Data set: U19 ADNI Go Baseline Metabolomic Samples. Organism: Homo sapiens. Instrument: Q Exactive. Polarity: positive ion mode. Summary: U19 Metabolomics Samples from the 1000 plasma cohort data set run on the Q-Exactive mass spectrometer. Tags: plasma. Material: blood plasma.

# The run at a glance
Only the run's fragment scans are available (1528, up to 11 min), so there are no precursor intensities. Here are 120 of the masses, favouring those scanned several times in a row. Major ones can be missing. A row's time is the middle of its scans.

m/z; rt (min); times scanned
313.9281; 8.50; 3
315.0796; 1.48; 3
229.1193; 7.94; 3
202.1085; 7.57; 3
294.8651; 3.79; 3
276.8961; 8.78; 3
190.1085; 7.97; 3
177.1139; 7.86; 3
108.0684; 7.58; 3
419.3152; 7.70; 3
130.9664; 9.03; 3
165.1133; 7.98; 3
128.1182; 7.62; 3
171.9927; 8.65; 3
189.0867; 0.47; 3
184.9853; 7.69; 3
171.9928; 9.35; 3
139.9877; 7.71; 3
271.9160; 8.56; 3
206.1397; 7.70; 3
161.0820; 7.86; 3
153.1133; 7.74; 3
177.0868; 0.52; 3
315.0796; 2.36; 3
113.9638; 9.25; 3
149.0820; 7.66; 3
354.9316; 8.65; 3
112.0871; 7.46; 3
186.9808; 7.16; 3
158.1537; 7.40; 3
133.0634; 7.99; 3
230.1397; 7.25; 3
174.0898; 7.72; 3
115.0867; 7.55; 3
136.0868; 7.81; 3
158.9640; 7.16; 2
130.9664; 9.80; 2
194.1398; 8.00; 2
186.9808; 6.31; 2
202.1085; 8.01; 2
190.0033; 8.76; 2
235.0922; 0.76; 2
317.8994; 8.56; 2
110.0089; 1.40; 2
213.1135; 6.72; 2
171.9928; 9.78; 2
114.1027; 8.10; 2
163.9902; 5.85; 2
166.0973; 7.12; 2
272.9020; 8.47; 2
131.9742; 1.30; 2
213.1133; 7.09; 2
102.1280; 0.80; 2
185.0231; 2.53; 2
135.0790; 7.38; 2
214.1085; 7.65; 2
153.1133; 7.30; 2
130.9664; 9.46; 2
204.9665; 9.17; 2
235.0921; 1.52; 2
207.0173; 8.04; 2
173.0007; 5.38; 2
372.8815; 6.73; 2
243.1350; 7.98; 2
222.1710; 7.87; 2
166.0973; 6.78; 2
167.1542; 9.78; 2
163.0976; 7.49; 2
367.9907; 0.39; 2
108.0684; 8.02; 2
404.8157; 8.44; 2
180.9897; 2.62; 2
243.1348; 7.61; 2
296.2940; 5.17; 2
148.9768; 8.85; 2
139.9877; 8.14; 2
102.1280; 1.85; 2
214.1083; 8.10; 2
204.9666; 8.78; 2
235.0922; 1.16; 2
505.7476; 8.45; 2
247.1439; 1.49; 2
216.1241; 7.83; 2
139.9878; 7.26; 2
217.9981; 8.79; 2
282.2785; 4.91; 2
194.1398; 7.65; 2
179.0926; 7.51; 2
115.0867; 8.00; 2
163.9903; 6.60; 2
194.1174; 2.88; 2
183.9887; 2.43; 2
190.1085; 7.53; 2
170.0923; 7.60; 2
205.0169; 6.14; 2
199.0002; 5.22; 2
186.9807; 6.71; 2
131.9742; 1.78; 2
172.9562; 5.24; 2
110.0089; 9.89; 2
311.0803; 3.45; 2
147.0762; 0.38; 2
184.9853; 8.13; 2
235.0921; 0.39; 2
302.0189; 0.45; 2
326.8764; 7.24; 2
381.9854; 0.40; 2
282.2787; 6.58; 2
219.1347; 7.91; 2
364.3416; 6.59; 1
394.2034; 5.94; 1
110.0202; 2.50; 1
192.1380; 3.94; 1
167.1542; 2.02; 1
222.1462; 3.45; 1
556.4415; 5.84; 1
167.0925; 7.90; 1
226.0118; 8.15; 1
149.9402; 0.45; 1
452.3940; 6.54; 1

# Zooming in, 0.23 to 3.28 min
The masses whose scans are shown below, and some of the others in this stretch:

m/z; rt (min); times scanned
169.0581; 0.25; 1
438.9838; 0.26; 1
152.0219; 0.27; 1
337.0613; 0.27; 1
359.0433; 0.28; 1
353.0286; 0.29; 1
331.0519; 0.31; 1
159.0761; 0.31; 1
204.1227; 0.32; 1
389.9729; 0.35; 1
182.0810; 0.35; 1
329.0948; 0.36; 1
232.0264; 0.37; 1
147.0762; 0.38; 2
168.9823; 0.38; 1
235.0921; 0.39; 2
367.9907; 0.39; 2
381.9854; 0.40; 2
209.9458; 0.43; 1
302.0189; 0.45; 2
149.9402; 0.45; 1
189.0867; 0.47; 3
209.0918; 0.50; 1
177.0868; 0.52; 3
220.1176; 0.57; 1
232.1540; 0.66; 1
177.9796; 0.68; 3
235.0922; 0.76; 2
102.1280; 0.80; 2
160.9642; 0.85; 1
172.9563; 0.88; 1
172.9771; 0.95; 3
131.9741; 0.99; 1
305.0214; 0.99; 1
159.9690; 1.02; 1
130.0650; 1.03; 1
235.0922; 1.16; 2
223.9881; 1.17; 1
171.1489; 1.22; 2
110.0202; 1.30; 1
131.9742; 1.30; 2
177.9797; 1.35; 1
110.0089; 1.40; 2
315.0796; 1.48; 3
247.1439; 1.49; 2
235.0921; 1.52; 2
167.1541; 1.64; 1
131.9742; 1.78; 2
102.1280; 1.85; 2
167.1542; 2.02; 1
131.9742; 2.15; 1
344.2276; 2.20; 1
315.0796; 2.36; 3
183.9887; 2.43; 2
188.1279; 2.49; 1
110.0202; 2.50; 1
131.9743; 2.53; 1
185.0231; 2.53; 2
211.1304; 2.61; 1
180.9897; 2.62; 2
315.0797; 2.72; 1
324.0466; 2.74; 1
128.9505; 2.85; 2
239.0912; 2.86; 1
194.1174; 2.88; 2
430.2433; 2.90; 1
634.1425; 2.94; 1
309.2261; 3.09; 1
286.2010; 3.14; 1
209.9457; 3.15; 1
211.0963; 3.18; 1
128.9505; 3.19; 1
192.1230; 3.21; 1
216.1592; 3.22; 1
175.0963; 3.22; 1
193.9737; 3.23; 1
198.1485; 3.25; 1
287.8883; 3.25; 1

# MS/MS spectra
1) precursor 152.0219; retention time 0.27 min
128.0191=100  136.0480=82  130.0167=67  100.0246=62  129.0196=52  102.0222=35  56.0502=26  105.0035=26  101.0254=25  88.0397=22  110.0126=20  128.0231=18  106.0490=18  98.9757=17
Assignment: Losses from the precursor: C2H2O to 110.0126. No formula scored well. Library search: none.

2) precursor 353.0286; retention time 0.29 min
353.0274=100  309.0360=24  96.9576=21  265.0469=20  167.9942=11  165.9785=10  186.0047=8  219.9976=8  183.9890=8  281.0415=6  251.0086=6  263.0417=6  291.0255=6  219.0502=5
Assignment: Reads as calcium adduct ion (CaC13H12N3O5Na+). Confidence 0.70.

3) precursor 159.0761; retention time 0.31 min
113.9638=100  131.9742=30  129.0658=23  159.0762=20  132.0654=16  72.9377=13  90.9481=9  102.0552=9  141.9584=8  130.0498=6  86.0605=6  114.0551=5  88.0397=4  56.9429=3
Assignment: The ion is C6H11N2O3+. Much of the strong signal is not assigned to this ion.

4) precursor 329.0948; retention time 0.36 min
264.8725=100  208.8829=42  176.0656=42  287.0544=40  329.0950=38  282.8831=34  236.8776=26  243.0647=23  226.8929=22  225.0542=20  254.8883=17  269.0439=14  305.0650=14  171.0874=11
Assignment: The ion is C11H18N2NaO8+. This scan alone may not settle the call. Much of the strong signal is not assigned to this ion.

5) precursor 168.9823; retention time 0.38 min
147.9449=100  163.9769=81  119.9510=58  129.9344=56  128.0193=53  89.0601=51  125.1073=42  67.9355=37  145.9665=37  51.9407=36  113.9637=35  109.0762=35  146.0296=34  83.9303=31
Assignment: No formula scored well. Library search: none.

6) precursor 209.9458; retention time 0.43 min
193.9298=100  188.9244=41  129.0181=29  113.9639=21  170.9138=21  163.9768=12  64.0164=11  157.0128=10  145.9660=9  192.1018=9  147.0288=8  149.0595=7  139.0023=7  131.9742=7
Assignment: Likely inorganic or metal-containing ion. Confidence 0.65.

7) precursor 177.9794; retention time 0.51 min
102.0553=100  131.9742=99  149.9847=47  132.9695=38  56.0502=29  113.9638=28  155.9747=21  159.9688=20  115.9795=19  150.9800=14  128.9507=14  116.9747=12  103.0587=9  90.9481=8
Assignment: Likely inorganic or metal-containing ion. Confidence 0.80.

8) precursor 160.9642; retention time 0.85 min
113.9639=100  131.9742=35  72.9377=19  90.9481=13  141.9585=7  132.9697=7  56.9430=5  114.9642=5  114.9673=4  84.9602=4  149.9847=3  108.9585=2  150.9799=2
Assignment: Likely inorganic or metal-containing ion. Confidence 0.80.

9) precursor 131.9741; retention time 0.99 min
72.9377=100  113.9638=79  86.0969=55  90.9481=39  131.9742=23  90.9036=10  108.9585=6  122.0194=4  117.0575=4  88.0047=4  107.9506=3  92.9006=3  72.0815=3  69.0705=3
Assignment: Reads as iron adduct ion (FeC2H6NO2+). Confidence 0.97.

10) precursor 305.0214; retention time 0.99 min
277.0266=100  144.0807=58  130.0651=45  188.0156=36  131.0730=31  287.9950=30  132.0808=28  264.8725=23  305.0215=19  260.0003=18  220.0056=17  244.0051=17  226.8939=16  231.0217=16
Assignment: Reads as iron adduct ion (FeC12H13N2O4+). Confidence 0.71.

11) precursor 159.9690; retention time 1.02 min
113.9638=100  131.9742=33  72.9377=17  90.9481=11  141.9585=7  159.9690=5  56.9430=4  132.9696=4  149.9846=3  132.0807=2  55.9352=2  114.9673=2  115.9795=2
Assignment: Likely inorganic or metal-containing ion. Confidence 0.80.

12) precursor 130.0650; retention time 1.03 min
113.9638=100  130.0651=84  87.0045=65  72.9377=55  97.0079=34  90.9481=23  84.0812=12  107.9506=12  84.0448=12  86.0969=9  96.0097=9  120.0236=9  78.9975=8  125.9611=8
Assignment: Tentative composition C9H8N+. Possibly formed in the source. Much of the strong signal is not assigned to this ion.

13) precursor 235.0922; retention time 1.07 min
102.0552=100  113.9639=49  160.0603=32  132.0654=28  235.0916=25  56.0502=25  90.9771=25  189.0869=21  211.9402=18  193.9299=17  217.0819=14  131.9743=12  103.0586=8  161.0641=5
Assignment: [M+H]+ of C8H14N2O6, probably Ethylenediaminetriacetic acid, O=C(O)CNCCN(CC(=O)O)CC(=O)O. Confidence 0.71. Class: Carboxylic acids and derivatives.
Candidates for C8H14N2O6 [M+H]+, with the chance of each:
- Ethylenediaminetriacetic acid, O=C(O)CNCCN(CC(=O)O)CC(=O)O, p=71%
- something else, p=29%
Peaks:
- 235.0916 C8H15N2O6+ precursor
- 217.0819 C8H13N2O5+ (H2O lost)
- 189.0869 C7H13N2O4+ (CH2O2 lost)
- 160.0603 C6H10NO4+ (piece *CCN(CC(=O)O)CC(=O)O)
- 132.0654 C5H10NO3+
- 102.0552 C4H8NO2+ (piece *CCNCC(=O)O)
- 56.0502 C3H6N+

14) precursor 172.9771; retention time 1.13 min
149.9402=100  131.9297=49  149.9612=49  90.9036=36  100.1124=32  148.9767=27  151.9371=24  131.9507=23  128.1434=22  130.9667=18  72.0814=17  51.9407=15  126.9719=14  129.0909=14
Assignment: Likely inorganic or metal-containing ion. Confidence 0.80.

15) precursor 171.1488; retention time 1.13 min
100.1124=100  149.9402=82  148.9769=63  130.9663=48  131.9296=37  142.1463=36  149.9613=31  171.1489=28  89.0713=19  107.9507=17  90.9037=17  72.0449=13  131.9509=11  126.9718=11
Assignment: Ion C9H19N2O+, likely [M+H]+ of C9H18N2O; structure open. Much of the strong signal is not assigned to this ion.

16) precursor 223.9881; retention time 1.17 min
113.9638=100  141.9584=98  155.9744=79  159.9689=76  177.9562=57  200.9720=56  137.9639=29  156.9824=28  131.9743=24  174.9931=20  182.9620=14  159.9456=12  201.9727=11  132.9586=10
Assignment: Likely inorganic or metal-containing ion. Confidence 0.80.

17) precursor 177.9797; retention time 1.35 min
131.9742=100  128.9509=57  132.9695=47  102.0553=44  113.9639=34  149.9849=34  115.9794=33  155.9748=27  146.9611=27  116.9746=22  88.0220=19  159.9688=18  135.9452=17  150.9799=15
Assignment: Likely inorganic or metal-containing ion. Confidence 0.80.

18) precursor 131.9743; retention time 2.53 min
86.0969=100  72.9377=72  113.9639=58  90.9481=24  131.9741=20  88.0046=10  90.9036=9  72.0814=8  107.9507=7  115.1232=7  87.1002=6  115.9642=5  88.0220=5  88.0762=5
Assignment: Reads as iron adduct ion (FeC2H6NO2+). Confidence 0.97.

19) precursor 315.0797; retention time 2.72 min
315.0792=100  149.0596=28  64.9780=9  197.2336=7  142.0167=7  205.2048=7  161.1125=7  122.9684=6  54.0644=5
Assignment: [M+Na]+ of C10H16N2O8, probably EDTA, O=C(O)CN(CCN(CC(=O)O)CC(=O)O)CC(=O)O. This scan alone may not settle the call. Confidence 0.88.
Candidates for C10H16N2O8 [M+Na]+, with the chance of each:
- EDTA, O=C(O)CN(CCN(CC(=O)O)CC(=O)O)CC(=O)O, p=88%
- something else, p=12%
Peaks:
- 315.0792 C10H16N2NaO8+ precursor
- 149.0596 C9H9O2+
- 122.9684 C3NaO4+

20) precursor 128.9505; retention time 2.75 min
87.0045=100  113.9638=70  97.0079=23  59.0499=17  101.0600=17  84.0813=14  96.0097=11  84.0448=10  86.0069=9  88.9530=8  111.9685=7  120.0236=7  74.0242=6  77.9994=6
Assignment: No formula scored well. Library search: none.

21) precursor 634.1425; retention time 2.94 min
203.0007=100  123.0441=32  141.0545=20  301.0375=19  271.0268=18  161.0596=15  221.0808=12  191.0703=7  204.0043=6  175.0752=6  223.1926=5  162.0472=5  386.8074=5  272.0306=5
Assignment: Tentative composition C25H32NO16S+. Confidence 0.83.
Peaks:
- 301.0375 C12H13O7S+
- 271.0268 C11H11O6S+
- 221.0808 C12H13O4+
- 203.0007 C7H7O5S+
- 191.0703 C11H11O3+
- 175.0752 C11H11O2+
- 161.0596 C10H9O2+
- 141.0545 C7H9O3+
- 123.0441 C7H7O2+

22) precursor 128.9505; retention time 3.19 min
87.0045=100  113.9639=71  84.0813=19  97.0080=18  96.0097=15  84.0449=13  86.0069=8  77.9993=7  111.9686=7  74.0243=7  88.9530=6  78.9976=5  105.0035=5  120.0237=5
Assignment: No formula scored well. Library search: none.

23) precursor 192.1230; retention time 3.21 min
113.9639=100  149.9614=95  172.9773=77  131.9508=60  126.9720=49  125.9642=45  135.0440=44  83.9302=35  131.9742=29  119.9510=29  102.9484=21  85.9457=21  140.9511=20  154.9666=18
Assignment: Tentative composition C8H18NO4+. This scan alone may not settle the call. Much of the strong signal is not assigned to this ion.

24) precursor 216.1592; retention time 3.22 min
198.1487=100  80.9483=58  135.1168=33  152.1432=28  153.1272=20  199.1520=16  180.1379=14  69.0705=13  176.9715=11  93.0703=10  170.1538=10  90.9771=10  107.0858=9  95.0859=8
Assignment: Ion C11H22NO3+, likely [M+H]+ of C11H21NO3; structure open. Confidence 0.87.
Candidates for C11H21NO3 [M+H]+, with the chance of each:
- 11-amino-11-oxoundecanoic acid, NC(=O)CCCCCCCCCC(=O)O (in silico), p=17%
- something else, p=83%
Peaks:
- 198.1487 C11H20NO2+ (H2O lost)
- 180.1379 C11H18NO+ (2 H2O lost)
- 170.1538 C10H20NO+ (CH2O2 lost)
- 153.1272 C10H17O+ (CH5NO2 lost)
- 152.1432 C10H18N+ (CH2O2 + H2O lost)
- 135.1168 C10H15+
- 107.0858 C8H11+
- 95.0859 C7H11+
- 93.0703 C7H9+
- 69.0705 C5H9+

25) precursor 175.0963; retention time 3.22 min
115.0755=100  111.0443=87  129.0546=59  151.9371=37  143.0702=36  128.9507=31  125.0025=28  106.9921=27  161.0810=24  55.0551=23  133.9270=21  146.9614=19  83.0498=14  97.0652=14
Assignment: [M+H]+ of C8H14O4, probably Dimethyl adipate, COC(=O)CCCCC(=O)OC. Confidence 0.75. Class: Fatty Acyls.
Candidates for C8H14O4 [M+H]+, with the chance of each:
- Dimethyl adipate, COC(=O)CCCCC(=O)OC, p=75%
- something else, p=25%
Peaks:
- 161.0810 C7H13O4+ (CH2 lost)
- 143.0702 C7H11O3+ (CH4O lost)
- 129.0546 C6H9O3+ (C2H6O lost)
- 115.0755 C6H11O2+ (piece *CCCCC(=O)OC)
- 111.0443 C6H7O2+
- 97.0652 C6H9O+ (C2H6O3 lost)
- 83.0498 C5H7O+ (C3H8O3 lost)
- 55.0551 C4H7+

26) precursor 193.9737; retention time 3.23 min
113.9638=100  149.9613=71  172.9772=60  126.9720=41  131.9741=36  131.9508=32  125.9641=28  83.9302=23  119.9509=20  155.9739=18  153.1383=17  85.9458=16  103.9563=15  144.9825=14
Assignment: Likely inorganic or metal-containing ion. Confidence 0.80.

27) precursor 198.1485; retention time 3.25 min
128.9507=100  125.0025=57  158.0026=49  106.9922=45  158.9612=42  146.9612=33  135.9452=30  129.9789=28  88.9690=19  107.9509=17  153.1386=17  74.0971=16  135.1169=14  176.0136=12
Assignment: Tentative composition C11H20NO2+. This scan alone may not settle the call. Much of the strong signal is not assigned to this ion.

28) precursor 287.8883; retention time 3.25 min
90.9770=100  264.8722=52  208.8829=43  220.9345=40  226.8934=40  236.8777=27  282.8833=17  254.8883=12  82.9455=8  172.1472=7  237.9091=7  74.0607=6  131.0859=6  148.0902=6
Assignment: Likely inorganic or metal-containing ion. Confidence 0.80.

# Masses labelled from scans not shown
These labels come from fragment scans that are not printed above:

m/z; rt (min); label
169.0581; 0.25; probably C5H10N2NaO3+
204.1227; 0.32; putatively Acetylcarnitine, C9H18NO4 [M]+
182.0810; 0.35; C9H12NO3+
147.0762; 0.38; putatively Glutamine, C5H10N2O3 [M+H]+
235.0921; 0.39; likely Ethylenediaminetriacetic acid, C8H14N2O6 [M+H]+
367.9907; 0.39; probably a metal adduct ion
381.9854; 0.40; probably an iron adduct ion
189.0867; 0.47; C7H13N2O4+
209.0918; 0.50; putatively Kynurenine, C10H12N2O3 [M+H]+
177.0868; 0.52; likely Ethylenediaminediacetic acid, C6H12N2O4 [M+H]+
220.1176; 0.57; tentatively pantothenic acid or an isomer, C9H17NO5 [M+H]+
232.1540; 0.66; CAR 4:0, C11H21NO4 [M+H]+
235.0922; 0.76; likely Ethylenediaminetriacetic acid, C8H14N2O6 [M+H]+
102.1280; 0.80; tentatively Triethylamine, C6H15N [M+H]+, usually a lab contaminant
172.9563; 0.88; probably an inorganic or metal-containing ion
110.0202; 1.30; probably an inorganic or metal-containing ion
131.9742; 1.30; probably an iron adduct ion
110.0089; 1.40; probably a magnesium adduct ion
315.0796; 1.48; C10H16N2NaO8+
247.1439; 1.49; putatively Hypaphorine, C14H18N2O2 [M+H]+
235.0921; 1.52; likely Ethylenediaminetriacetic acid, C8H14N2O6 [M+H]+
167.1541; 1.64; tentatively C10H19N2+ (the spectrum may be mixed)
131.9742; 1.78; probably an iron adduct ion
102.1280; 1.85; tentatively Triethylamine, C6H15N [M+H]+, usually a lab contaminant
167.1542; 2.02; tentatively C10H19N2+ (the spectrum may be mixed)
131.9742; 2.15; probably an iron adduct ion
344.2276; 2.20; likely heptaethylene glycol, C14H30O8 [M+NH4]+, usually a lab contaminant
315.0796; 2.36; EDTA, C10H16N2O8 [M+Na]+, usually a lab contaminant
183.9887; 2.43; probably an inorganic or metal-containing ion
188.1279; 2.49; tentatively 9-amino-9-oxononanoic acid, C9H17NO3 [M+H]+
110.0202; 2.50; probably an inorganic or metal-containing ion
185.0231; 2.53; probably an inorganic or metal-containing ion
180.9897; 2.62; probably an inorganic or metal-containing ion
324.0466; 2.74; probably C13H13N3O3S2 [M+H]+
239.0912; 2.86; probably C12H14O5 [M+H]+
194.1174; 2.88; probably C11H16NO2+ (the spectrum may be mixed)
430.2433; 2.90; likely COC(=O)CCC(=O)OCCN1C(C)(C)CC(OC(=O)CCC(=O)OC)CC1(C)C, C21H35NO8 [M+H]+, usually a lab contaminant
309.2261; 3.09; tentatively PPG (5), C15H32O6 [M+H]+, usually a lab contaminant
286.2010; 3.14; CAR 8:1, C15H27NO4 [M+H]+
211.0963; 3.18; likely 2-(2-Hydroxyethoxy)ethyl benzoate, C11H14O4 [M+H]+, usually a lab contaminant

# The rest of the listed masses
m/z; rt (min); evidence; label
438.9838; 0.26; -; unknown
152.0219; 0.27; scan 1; unknown
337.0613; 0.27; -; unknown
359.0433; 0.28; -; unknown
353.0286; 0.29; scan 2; probably a calcium adduct ion
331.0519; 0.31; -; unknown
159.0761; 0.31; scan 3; probably C6H11N2O3+ (the spectrum may be mixed)
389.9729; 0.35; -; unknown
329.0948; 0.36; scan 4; probably C11H18N2NaO8+ (the spectrum may be mixed)
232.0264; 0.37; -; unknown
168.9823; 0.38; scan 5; unknown
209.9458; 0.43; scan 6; probably an inorganic or metal-containing ion
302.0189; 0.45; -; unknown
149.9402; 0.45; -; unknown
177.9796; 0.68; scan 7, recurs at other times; probably an inorganic or metal-containing ion (perhaps background, or a peak's tail)
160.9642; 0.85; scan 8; probably an inorganic or metal-containing ion
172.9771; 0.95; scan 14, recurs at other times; probably an inorganic or metal-containing ion (perhaps background, or a peak's tail)
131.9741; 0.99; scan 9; probably an iron adduct ion
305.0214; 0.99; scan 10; probably an iron adduct ion
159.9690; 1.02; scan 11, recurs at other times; probably an inorganic or metal-containing ion (perhaps background, or a peak's tail)
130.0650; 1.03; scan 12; tentatively C9H8N+ (the spectrum may be mixed)
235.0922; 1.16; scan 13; likely Ethylenediaminetriacetic acid, C8H14N2O6 [M+H]+
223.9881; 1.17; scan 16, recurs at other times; probably an inorganic or metal-containing ion (perhaps background, or a peak's tail)
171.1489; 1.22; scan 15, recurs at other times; probably C9H18N2O [M+H]+ (the spectrum may be mixed) (perhaps background, or a peak's tail)
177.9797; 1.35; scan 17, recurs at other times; probably an inorganic or metal-containing ion (perhaps background, or a peak's tail)
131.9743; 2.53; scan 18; probably an iron adduct ion
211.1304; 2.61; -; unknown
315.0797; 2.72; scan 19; likely EDTA, C10H16N2O8 [M+Na]+, usually a lab contaminant
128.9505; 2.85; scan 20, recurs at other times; unknown (perhaps background, or a peak's tail)
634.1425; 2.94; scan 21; tentatively C25H32NO16S+
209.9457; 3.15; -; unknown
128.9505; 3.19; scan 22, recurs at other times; unknown (perhaps background, or a peak's tail)
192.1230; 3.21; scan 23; tentatively C8H18NO4+ (the spectrum may be mixed)
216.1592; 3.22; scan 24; probably C11H21NO3 [M+H]+
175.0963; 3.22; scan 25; likely Dimethyl adipate, C8H14O4 [M+H]+, usually a lab contaminant
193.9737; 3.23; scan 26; probably an inorganic or metal-containing ion
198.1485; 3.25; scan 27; tentatively C11H20NO2+ (the spectrum may be mixed)
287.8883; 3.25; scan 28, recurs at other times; probably an inorganic or metal-containing ion (perhaps background, or a peak's tail)